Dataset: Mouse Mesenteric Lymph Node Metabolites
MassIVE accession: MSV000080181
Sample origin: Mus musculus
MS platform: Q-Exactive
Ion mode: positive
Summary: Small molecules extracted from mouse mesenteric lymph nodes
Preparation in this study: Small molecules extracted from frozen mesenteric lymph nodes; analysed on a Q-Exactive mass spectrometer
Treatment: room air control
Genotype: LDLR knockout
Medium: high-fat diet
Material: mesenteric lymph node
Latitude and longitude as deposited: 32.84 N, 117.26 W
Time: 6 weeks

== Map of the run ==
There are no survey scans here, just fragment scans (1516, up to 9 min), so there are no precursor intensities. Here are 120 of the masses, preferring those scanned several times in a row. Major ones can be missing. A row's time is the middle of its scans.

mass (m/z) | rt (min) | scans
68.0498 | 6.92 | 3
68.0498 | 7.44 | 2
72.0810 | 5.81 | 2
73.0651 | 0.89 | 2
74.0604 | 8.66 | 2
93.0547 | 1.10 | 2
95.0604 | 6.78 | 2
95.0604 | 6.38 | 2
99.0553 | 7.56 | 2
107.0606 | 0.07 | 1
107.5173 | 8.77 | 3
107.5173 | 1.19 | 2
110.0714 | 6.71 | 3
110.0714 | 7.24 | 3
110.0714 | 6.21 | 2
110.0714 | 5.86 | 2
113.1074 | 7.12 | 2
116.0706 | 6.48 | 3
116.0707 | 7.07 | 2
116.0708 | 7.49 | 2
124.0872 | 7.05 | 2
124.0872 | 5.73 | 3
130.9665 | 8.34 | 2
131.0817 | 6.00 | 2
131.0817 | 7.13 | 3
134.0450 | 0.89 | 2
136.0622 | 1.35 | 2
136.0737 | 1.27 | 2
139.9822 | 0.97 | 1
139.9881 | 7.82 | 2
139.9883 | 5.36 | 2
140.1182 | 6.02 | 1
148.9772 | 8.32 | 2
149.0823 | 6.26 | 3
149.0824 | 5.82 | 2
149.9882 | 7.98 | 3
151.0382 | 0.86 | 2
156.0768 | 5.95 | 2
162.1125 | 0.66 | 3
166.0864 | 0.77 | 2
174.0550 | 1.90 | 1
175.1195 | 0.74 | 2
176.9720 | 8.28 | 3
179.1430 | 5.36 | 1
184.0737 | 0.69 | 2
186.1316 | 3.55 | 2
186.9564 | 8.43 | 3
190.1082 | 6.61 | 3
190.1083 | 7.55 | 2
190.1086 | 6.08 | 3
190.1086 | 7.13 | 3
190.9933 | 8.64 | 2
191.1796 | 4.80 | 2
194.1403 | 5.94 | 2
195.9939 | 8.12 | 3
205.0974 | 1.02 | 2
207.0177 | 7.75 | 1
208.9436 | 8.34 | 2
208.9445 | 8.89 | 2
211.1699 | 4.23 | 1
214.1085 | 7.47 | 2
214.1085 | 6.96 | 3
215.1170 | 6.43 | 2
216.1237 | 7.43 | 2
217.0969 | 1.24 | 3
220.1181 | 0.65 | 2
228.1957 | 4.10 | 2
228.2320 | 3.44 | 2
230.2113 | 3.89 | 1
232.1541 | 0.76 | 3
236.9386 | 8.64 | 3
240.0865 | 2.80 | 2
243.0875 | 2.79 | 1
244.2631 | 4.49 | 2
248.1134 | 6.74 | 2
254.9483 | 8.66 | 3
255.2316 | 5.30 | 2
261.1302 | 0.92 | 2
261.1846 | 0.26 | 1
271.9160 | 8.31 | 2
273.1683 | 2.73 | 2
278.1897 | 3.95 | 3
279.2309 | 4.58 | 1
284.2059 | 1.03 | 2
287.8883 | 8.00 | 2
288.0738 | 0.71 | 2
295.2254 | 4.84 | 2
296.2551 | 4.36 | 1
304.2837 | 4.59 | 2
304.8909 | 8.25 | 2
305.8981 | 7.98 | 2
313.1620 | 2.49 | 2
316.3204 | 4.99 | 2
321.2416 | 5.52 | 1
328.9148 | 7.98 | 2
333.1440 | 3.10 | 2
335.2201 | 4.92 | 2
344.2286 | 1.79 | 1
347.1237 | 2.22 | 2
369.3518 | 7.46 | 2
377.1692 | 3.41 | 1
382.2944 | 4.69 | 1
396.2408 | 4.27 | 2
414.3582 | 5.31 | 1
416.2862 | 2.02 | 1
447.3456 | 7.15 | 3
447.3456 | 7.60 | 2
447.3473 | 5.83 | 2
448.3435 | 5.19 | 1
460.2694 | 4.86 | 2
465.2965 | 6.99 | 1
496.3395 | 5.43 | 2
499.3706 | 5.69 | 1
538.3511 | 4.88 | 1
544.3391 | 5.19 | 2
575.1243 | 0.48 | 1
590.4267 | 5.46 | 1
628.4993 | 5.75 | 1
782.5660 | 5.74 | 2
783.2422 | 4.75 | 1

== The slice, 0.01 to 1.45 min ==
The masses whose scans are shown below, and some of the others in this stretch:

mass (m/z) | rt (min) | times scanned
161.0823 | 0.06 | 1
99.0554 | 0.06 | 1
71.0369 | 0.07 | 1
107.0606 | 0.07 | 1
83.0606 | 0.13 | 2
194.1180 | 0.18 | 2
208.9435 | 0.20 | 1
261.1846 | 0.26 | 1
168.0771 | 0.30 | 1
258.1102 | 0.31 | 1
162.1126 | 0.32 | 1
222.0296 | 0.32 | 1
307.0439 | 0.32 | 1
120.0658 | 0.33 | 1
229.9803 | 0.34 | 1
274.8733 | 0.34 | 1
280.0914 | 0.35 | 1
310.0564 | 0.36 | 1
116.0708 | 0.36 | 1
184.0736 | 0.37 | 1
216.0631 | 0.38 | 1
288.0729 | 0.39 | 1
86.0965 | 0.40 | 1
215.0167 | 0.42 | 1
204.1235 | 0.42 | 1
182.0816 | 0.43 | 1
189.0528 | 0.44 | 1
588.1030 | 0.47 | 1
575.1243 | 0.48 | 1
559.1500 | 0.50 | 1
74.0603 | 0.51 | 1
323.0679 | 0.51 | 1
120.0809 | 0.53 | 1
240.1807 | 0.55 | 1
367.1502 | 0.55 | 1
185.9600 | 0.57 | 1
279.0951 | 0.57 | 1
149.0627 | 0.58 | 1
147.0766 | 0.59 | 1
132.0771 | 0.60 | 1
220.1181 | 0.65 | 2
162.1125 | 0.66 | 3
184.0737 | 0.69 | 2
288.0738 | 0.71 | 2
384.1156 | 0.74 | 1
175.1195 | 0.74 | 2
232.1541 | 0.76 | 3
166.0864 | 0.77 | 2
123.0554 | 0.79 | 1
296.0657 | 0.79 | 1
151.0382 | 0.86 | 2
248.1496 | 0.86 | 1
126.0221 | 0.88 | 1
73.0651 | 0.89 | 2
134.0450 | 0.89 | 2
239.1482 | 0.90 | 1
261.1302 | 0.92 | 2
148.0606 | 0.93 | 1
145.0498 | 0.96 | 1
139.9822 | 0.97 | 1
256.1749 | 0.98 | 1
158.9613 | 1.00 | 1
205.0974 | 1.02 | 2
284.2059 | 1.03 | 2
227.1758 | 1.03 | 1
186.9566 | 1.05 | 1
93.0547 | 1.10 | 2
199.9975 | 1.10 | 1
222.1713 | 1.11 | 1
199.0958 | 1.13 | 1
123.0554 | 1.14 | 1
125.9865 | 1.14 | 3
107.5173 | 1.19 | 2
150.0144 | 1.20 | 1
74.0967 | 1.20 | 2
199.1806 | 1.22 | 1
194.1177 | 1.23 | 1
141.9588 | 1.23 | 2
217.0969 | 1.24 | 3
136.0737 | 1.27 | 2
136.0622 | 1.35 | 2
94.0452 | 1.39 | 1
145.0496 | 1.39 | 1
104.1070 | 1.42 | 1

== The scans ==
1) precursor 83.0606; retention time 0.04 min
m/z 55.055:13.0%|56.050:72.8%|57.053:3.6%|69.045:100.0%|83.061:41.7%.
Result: Ion C4H7N2+, likely [M+H]+ of C4H6N2; structure open.
Fragment ions:
m/z 56.050 C3H6N+ loss of HCN
m/z 69.045 C3H5N2+ loss of CH2
m/z 83.061 precursor

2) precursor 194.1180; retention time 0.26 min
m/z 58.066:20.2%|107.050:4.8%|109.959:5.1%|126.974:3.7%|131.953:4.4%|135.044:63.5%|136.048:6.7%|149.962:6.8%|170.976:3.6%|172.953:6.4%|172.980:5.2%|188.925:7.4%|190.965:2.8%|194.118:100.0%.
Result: Ion C11H16NO2+, likely [M+H]+ of C11H15NO2; structure open.
Fragment ions:
m/z 58.066 C3H8N+
m/z 107.050 C7H7O+ loss of C4H9NO
m/z 135.044 C8H7O2+ loss of C3H9N
m/z 194.118 precursor

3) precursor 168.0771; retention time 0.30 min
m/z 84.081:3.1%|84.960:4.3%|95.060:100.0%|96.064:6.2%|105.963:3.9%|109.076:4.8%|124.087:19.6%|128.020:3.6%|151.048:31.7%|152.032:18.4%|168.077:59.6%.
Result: Mass differences fit CO2 to 124.087. Small ions: 95.060 C5H7N2+.

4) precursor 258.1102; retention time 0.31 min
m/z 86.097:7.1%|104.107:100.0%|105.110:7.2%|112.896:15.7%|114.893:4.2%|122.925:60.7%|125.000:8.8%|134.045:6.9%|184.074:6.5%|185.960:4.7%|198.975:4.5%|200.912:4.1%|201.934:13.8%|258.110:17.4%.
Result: Composition C8H21NO6P+; not identified further. Class: Glycerophospholipids.
Fragment ions:
m/z 86.097 C5H12N+
m/z 104.107 C5H14NO+
m/z 125.000 C2H6O4P+
m/z 184.074 C5H15NO4P+ loss of C3H6O2
m/z 258.110 precursor

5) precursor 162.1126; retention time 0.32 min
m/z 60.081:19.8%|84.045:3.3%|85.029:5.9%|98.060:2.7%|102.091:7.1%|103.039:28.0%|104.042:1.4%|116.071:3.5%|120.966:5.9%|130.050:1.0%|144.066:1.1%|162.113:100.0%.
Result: Composition C7H16NO3+; not identified further.
Fragment ions:
m/z 60.081 C3H10N+
m/z 84.045 C4H6NO+
m/z 85.029 C4H5O2+
m/z 98.060 C5H8NO+
m/z 102.091 C5H12NO+ loss of C2H4O2
m/z 103.039 C4H7O3+ loss of C3H9N
m/z 116.071 C5H10NO2+ loss of C2H6O
m/z 162.113 precursor

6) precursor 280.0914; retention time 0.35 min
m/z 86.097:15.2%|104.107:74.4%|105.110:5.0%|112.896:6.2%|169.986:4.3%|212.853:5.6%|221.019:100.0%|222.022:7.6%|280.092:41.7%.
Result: Best structure, with high confidence: Glycero-3-phosphocholine, C[N+](C)(C)CCOP(=O)([O-])OCC(O)CO (C8H20NO6P, [M+Na]+).
Chance of each structure for C8H20NO6P [M+Na]+:
0.96 Glycero-3-phosphocholine, C[N+](C)(C)CCOP(=O)([O-])OCC(O)CO
0.04 not listed
Fragment ions:
m/z 86.097 C5H12N+
m/z 104.107 C5H14NO+ choline
m/z 221.019 C5H11NaO6P+ (*CCOP(=O)([O-])OCC(O)CO)
m/z 280.092 precursor

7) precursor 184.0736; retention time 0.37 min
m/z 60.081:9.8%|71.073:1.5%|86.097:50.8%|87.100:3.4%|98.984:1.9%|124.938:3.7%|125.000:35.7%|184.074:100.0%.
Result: C5H15NO4P, seen as [M]+. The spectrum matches Phosphocholine, C[N+](C)(C)CCOP(=O)(O)O (MSI level 2).
Fragment ions:
m/z 60.081 C3H10N+ protonated trimethylamine
m/z 86.097 C5H12N+ loss of H3PO4
m/z 98.984 H4O4P+ loss of C5H11N
m/z 125.000 C2H6O4P+ loss of C3H9N
m/z 184.074 precursor

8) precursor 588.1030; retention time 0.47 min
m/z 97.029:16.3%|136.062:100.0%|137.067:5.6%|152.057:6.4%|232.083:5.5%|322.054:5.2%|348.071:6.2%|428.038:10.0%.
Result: Tentatively CCOC1OC(COP(=O)(O)OP(=O)(O)OCC2OC(n3cnc4c(N)ncnc43)C(O)C2O)C(O)C1O or a related isomer (C17H27N5O14P2, [M+H]+). Class: Purine nucleotides.
Fragment ions:
m/z 97.029 C5H5O2+

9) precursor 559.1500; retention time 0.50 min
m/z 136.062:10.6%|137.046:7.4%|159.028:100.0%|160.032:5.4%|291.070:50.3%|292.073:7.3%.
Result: Composition C20H24N8NaO10+; not identified further. Class: Purine nucleosides.
Fragment ions:
m/z 136.062 C5H6N5+
m/z 137.046 C5H5N4O+

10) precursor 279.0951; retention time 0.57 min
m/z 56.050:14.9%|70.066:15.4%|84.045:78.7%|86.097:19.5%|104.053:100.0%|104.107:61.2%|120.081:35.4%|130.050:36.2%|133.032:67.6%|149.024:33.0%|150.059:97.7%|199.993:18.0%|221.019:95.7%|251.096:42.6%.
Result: Small ions: 130.050 C5H8NO3+, 120.081 C8H10N+, 104.107 C5H14NO+, 86.097 C5H12N+, 84.045 C4H6NO+, 70.066 C4H8N+, 56.050 C3H6N+. Possible markers: 120.081 (phenylalanine immonium), 104.107 (choline), 86.097 (leucine or isoleucine immonium).

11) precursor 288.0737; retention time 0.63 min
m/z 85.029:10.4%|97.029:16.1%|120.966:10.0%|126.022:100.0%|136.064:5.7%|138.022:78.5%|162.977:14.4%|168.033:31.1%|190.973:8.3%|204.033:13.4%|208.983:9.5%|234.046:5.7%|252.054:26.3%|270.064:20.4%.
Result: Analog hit: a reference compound | O=S(=O)(O)CCNCC(O)C(O)C(O)CO | [M+H]+ | delta +27.9949 | +CO. 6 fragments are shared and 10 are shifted. That gives C8H17NO8S ([M+H]+). The formula is firmer than the structure.
Fragment ions:
m/z 97.029 C5H5O2+
m/z 126.022 C2H8NO3S+
m/z 138.022 C3H8NO3S+
m/z 168.033 C4H10NO4S+
m/z 204.033 C7H10NO4S+
m/z 252.054 C8H14NO6S+ loss of 2 H2O
m/z 270.064 C8H16NO7S+ loss of H2O

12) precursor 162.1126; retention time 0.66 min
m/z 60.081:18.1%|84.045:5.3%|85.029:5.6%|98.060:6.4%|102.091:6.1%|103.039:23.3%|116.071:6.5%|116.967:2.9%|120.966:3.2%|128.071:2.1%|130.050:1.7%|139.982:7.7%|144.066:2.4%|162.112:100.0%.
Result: Composition C7H16NO3+; not identified further.
Fragment ions:
m/z 60.081 C3H10N+
m/z 84.045 C4H6NO+
m/z 85.029 C4H5O2+
m/z 98.060 C5H8NO+
m/z 102.091 C5H12NO+ loss of C2H4O2
m/z 103.039 C4H7O3+ loss of C3H9N
m/z 116.071 C5H10NO2+ loss of C2H6O
m/z 128.071 C6H10NO2+
m/z 162.112 precursor

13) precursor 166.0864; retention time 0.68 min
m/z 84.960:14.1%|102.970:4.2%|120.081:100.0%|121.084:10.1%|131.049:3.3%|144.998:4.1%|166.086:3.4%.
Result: Composition C9H12NO2+; not identified further. Class: Carboxylic acids and derivatives.
Fragment ions:
m/z 120.081 C8H10N+ loss of CH2O2
m/z 166.086 precursor

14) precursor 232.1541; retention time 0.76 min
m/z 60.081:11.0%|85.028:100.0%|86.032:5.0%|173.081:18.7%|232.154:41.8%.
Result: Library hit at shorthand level: CAR 4:0 | C11H21NO4 | [M+H]+.
Fragment ions:
m/z 60.081 C3H10N+
m/z 85.028 C4H5O2+
m/z 173.081 C8H13O4+ loss of C3H9N
m/z 232.154 precursor

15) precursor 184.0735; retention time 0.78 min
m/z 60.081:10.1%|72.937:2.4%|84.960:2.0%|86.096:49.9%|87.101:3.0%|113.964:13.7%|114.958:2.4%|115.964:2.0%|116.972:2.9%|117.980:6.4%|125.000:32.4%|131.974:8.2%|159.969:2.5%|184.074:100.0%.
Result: [M+H]+ of Phosphocholine (C5H14NO4P); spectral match. C[N+](C)(C)CCOP(=O)([O-])O.
Fragment ions:
m/z 60.081 C3H10N+ protonated trimethylamine
m/z 86.096 C5H12N+ loss of H3PO4
m/z 125.000 C2H6O4P+ loss of C3H9N
m/z 184.074 precursor

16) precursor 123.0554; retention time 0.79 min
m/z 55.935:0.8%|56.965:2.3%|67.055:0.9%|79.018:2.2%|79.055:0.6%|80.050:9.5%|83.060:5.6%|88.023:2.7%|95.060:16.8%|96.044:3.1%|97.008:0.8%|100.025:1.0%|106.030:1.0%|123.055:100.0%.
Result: Ion C6H7N2O+, likely [M+H]+ of C6H6N2O; structure open.
Chance of each structure for C6H6N2O [M+H]+:
0.04 6,7-dihydro-[1,2]oxazolo[4,3-c]pyridine, C1=NCCc2nocc21
0.04 1,3-dihydropyrrolo[1,2-b]pyrazol-2-one, O=C1Cc2cccn2N1
0.04 Nicotinamide, NC(=O)c1cccnc1
0.03 Isonicotinamide, NC(=O)c1ccncc1
0.85 not listed
Fragment ions:
m/z 67.055 C5H7+ loss of CN2O
m/z 79.018 C5H3O+ loss of CH4N2
m/z 80.050 C5H6N+ loss of HNCO
m/z 95.060 C5H7N2+ loss of CO
m/z 96.044 C5H6NO+ loss of HCN
m/z 106.030 C6H4NO+ loss of NH3
m/z 123.055 precursor

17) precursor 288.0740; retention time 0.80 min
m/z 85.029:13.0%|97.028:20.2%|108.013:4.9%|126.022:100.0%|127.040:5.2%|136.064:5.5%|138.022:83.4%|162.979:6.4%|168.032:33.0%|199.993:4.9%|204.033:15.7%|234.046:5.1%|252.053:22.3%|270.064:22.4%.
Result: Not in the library, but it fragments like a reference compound (O=S(=O)(O)CCNCC(O)C(O)C(O)CO) offset by +27.9949 = +CO. 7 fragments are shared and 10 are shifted. So [M+H]+ of C8H17NO8S. Treat the relationship as a lead only.
Fragment ions:
m/z 97.028 C5H5O2+
m/z 108.013 C2H6NO2S+
m/z 126.022 C2H8NO3S+
m/z 127.040 C6H7O3+
m/z 138.022 C3H8NO3S+
m/z 168.032 C4H10NO4S+
m/z 204.033 C7H10NO4S+
m/z 252.053 C8H14NO6S+ loss of 2 H2O
m/z 270.064 C8H16NO7S+ loss of H2O

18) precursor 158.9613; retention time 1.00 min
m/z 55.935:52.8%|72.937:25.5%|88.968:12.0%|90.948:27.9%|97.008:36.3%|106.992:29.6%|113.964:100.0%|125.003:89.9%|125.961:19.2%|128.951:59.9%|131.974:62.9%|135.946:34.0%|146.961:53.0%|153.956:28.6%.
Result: Reads as salt cluster ion.

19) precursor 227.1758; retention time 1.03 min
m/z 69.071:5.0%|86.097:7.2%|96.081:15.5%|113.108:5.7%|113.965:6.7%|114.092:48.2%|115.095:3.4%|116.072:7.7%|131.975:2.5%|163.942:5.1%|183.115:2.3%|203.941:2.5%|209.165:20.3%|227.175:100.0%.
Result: Composition C12H23N2O2+; not identified further.
Fragment ions:
m/z 69.071 C5H9+
m/z 86.097 C5H12N+
m/z 96.081 C6H10N+
m/z 113.108 C6H13N2+
m/z 114.092 C6H12NO+
m/z 116.072 C5H10NO2+
m/z 209.165 C12H21N2O+ loss of H2O
m/z 227.175 precursor

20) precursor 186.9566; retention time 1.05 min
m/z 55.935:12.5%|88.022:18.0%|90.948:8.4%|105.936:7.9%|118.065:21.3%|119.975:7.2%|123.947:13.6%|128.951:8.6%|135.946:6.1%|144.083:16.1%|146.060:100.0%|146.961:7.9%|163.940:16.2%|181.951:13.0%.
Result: Probably not a sample metabolite as such: iron adduct ion, FeC4H5NO4+.

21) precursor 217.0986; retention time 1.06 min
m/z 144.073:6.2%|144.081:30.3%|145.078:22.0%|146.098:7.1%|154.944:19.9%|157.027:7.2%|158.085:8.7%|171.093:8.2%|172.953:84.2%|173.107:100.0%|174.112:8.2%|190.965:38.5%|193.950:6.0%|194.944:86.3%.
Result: Composition C12H13N2O2+; not identified further. Much of the strong signal is not assigned to this ion.

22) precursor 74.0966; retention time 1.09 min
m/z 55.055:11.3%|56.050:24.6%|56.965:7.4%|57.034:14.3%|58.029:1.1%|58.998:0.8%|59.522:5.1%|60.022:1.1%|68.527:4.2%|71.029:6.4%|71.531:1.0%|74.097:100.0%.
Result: Best ion formula, uncertain: C4H12N+.

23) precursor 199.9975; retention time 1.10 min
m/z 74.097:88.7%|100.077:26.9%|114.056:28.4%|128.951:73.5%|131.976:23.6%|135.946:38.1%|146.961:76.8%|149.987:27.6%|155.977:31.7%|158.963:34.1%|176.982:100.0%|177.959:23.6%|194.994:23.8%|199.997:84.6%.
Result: Reads as inorganic or metal-containing ion.

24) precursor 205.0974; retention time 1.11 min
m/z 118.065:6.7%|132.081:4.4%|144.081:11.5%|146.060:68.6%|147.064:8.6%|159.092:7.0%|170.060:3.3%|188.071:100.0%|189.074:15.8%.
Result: C11H12N2O2, seen as [M+H]+. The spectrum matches Tryptophan, NC(Cc1c[nH]c2ccccc12)C(=O)O (MSI level 2). The spectrum does not separate it from O=C(O)CNCc1c[nH]c2ccccc12. Belongs to Organoheterocyclic compounds / Indoles and derivatives.
Fragment ions:
m/z 118.065 C8H8N+ loss of C3H5NO2
m/z 132.081 C9H10N+ loss of C2H3NO2
m/z 144.081 C10H10N+ loss of CH3NO2
m/z 146.060 C9H8NO+ loss of C2H5NO
m/z 159.092 C10H11N2+ loss of CH2O2
m/z 170.060 C11H8NO+ loss of H2O + NH3
m/z 188.071 C11H10NO2+ loss of NH3

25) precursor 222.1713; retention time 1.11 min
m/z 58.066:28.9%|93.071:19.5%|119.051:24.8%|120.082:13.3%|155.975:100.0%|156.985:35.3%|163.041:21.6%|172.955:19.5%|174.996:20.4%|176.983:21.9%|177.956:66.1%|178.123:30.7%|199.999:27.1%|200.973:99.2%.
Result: Small ions: 58.066 C3H8N+.

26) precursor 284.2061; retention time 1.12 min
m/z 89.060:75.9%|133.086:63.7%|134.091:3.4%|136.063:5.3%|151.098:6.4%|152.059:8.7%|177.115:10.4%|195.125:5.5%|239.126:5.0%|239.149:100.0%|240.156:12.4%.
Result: [M+NH4]+ of C12H26O6; best candidate, uncertain: 3,6,9,12,15-Pentaoxaheptadecan-1-ol, CCOCCOCCOCCOCCOCCO. Class: Organooxygen compounds.
Chance of each structure for C12H26O6 [M+NH4]+:
0.54 3,6,9,12,15-Pentaoxaheptadecan-1-ol, CCOCCOCCOCCOCCOCCO
0.46 not listed
Fragment ions:
m/z 89.060 C4H9O2+
m/z 133.086 C6H13O3+
m/z 151.098 C6H15O4+
m/z 239.149 C10H23O6+ loss of C2H7N

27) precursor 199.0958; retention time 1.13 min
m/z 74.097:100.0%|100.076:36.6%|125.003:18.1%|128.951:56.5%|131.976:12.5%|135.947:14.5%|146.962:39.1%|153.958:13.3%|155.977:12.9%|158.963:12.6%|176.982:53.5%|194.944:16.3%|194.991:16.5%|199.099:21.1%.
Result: Best ion formula, uncertain: C9H12N4Na+. Another ion of the same compound would help confirm this. Much of the strong signal is not assigned to this ion.

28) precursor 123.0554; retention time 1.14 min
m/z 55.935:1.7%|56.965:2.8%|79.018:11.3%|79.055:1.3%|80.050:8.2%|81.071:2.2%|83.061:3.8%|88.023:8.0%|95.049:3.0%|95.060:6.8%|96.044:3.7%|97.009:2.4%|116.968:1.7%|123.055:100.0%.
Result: [M+H]+ of C6H6N2O; probably Nicotinamide, NC(=O)c1cccnc1 or a near isomer. Class: Pyridines and derivatives.
Chance of each structure for C6H6N2O [M+H]+:
0.39 Nicotinamide, NC(=O)c1cccnc1
0.03 Isonicotinamide, NC(=O)c1ccncc1
0.58 not listed
Fragment ions:
m/z 79.018 C5H3O+ loss of CH4N2
m/z 80.050 C5H6N+ loss of HNCO
m/z 95.060 C5H7N2+ loss of CO
m/z 96.044 C5H6NO+ loss of HCN
m/z 123.055 precursor

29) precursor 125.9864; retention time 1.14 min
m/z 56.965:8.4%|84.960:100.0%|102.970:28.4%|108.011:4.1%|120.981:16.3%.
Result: Probably not a sample metabolite as such: calcium adduct ion, CaC3H4NO2+.

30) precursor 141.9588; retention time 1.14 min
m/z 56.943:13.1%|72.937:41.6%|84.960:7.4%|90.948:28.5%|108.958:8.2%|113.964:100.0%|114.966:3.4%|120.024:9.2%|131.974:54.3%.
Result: Reads as inorganic or metal-containing ion.

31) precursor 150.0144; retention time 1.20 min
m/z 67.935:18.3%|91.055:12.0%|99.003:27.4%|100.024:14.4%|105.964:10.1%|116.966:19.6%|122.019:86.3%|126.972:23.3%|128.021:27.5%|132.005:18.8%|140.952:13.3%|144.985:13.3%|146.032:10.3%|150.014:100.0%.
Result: Mass differences fit CO to 122.019.

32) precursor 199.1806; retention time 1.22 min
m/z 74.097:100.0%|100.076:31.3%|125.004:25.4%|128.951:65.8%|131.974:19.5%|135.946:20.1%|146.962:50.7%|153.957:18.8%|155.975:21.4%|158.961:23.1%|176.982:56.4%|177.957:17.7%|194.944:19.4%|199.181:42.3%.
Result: Ion C11H23N2O+, likely [M+H]+ of C11H22N2O; structure open. Much of the strong signal is not assigned to this ion.

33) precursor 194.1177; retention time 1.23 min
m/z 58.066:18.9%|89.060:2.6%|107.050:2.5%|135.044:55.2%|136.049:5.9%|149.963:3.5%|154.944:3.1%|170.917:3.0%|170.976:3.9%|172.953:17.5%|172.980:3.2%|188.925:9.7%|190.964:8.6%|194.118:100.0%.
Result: Tentatively (4-carboxyphenyl)methyl-trimethylazanium, C[N+](C)(C)Cc1ccc(C(=O)O)cc1 or a related isomer (C11H16NO2, [M]+).
Chance of each structure for C11H16NO2 [M]+:
0.47 (4-carboxyphenyl)methyl-trimethylazanium, C[N+](C)(C)Cc1ccc(C(=O)O)cc1
0.03 (3-carboxyphenyl)methyl-trimethylazanium, C[N+](C)(C)Cc1cccc(C(=O)O)c1
0.50 not listed
Fragment ions:
m/z 58.066 C3H8N+
m/z 107.050 C7H7O+ loss of C4H9NO
m/z 135.044 C8H7O2+ loss of C3H9N
m/z 194.118 precursor

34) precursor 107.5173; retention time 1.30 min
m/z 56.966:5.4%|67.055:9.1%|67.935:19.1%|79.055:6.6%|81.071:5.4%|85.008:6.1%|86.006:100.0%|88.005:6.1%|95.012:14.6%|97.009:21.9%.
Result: No annotation.

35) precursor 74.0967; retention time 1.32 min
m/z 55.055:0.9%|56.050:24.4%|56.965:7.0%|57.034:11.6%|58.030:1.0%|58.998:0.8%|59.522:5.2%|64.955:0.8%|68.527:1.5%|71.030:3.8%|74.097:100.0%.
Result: Best ion formula, uncertain: C4H12N+.

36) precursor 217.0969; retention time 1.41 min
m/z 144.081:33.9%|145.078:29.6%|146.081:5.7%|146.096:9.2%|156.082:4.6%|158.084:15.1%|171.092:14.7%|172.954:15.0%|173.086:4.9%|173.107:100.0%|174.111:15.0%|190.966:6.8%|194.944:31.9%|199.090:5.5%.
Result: Composition C12H13N2O2+; not identified further.
Fragment ions:
m/z 144.081 C10H10N+ loss of C2H3NO2
m/z 146.096 C10H12N+ loss of C2HNO2
m/z 156.082 C11H10N+ loss of CH3NO2
m/z 171.092 C11H11N2+ loss of CH2O2
m/z 173.107 C11H13N2+ loss of CO2

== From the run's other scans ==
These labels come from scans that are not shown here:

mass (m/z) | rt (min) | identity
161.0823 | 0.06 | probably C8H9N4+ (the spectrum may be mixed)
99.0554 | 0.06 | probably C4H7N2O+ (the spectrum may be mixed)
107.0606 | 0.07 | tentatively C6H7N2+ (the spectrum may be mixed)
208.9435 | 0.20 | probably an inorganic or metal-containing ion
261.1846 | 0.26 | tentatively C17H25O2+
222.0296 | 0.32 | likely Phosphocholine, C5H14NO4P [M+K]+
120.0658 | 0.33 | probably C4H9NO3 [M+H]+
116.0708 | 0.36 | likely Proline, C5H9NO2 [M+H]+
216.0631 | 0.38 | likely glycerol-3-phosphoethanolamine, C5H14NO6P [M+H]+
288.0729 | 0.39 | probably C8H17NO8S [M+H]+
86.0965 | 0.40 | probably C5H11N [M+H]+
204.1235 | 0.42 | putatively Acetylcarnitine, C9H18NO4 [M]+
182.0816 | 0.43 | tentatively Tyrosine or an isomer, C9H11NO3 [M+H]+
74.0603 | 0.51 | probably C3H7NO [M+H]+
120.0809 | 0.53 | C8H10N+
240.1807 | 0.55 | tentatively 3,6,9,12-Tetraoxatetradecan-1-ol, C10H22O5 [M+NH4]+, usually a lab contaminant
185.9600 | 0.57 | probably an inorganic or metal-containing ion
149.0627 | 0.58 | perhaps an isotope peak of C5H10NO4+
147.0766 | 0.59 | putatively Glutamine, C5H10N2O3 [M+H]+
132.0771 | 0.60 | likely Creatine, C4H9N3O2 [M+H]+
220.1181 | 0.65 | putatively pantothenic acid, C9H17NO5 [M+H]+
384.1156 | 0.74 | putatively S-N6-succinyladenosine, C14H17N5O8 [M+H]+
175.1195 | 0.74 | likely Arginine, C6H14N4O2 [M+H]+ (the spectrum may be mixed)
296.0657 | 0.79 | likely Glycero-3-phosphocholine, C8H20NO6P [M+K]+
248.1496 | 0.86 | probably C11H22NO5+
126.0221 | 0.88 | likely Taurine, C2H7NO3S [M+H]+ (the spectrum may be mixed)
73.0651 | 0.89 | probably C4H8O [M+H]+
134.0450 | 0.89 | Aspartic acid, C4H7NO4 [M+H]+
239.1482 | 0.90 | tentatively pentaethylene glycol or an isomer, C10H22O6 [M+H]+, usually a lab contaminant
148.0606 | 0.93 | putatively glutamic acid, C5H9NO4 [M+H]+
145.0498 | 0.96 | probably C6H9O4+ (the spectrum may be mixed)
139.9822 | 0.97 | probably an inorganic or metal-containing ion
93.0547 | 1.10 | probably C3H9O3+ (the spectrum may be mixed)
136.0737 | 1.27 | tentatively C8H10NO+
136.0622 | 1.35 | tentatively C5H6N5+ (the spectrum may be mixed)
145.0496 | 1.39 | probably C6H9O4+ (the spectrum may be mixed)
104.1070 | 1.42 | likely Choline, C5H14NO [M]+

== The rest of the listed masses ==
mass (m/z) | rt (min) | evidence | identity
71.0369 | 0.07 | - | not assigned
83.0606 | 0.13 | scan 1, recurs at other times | probably C4H6N2 [M+H]+ (perhaps background, or a peak's tail)
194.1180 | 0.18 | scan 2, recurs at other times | probably C11H15NO2 [M+H]+ (perhaps background, or a peak's tail)
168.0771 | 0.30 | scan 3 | not assigned
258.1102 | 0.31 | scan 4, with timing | probably [M+H]+ of the molecule that gives 280.0914 (Glycero-3-phosphocholine)
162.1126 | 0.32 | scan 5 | C7H16NO3+
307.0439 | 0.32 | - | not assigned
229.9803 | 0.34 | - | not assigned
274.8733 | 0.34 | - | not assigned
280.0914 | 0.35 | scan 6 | Glycero-3-phosphocholine, C8H20NO6P [M+Na]+
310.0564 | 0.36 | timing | probably [M+Na]+ of the molecule that gives 288.0729 (C8H17NO8S)
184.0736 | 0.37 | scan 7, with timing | putatively Phosphocholine, C5H15NO4P [M]+, though it may just be [M+H]+ of the molecule that gives 222.0296 (likely Phosphocholine)
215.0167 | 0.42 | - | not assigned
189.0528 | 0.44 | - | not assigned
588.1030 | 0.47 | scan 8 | tentatively CCOC1OC(COP(=O)(O)OP(=O)(O)OCC2OC(n3cnc4c(N)ncnc43)C(O)C2O)C(O)C1O or an isomer, C17H27N5O14P2 [M+H]+
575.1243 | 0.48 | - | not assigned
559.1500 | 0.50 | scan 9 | C20H24N8NaO10+
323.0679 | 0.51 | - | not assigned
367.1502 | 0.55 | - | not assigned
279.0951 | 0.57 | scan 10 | not assigned
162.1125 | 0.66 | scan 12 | C7H16NO3+
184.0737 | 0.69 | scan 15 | putatively Phosphocholine, C5H14NO4P [M+H]+
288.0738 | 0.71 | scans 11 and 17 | probably C8H17NO8S [M+H]+
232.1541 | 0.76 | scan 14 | putatively CAR 4:0, C11H21NO4 [M+H]+
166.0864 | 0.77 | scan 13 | C9H12NO2+
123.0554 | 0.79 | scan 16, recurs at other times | probably C6H6N2O [M+H]+ (perhaps background, or a peak's tail)
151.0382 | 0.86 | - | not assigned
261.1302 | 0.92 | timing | probably [M+Na]+ of the molecule that gives 239.1482 (tentatively pentaethylene glycol or an isomer), usually a lab contaminant
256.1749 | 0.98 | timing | probably [M+NH4]+ of the molecule that gives 239.1482 (tentatively pentaethylene glycol or an isomer), usually a lab contaminant
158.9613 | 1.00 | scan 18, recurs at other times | probably a salt cluster ion (perhaps background, or a peak's tail)
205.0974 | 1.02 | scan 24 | putatively Tryptophan or an isomer, C11H12N2O2 [M+H]+
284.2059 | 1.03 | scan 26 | tentatively 3,6,9,12,15-Pentaoxaheptadecan-1-ol, C12H26O6 [M+NH4]+, usually a lab contaminant
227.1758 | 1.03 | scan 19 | C12H23N2O2+
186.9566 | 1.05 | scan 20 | probably an iron adduct ion
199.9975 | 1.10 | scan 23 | probably an inorganic or metal-containing ion
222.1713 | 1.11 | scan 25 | not assigned
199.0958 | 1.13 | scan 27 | tentatively C9H12N4Na+ (the spectrum may be mixed)
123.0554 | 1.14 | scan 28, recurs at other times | likely Nicotinamide or an isomer, C6H6N2O [M+H]+ (perhaps background, or a peak's tail)
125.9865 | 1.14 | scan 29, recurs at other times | probably a calcium adduct ion (perhaps background, or a peak's tail)
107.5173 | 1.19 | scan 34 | not assigned
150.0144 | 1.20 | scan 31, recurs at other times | not assigned (perhaps background, or a peak's tail)
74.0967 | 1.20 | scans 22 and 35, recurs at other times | tentatively C4H12N+ (perhaps background, or a peak's tail)
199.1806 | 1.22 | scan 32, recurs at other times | probably C11H22N2O [M+H]+ (the spectrum may be mixed) (perhaps background, or a peak's tail)
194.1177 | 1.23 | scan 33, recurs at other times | tentatively (4-carboxyphenyl)methyl-trimethylazanium or an isomer, C11H16NO2 [M]+, usually a lab contaminant (perhaps background, or a peak's tail)
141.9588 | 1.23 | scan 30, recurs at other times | probably an inorganic or metal-containing ion (perhaps background, or a peak's tail)
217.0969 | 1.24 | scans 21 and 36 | probably C12H13N2O2+ (the spectrum may be mixed)
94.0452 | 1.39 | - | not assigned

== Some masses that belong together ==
- At 0.35 min, 2 masses probably come from one molecule, Glycero-3-phosphocholine (C8H20NO6P): 280.0914 [M+Na]+ and 258.1102 [M+H]+.
- At 0.39 min, 2 masses probably come from one molecule, C8H17NO8S: 288.0729 [M+H]+ and 310.0564 [M+Na]+.
- At 0.90 min, 3 masses probably come from one molecule, tentatively pentaethylene glycol or an isomer (C10H22O6), usually a lab contaminant: 239.1482 [M+H]+, 261.1302 [M+Na]+ and 256.1749 [M+NH4]+.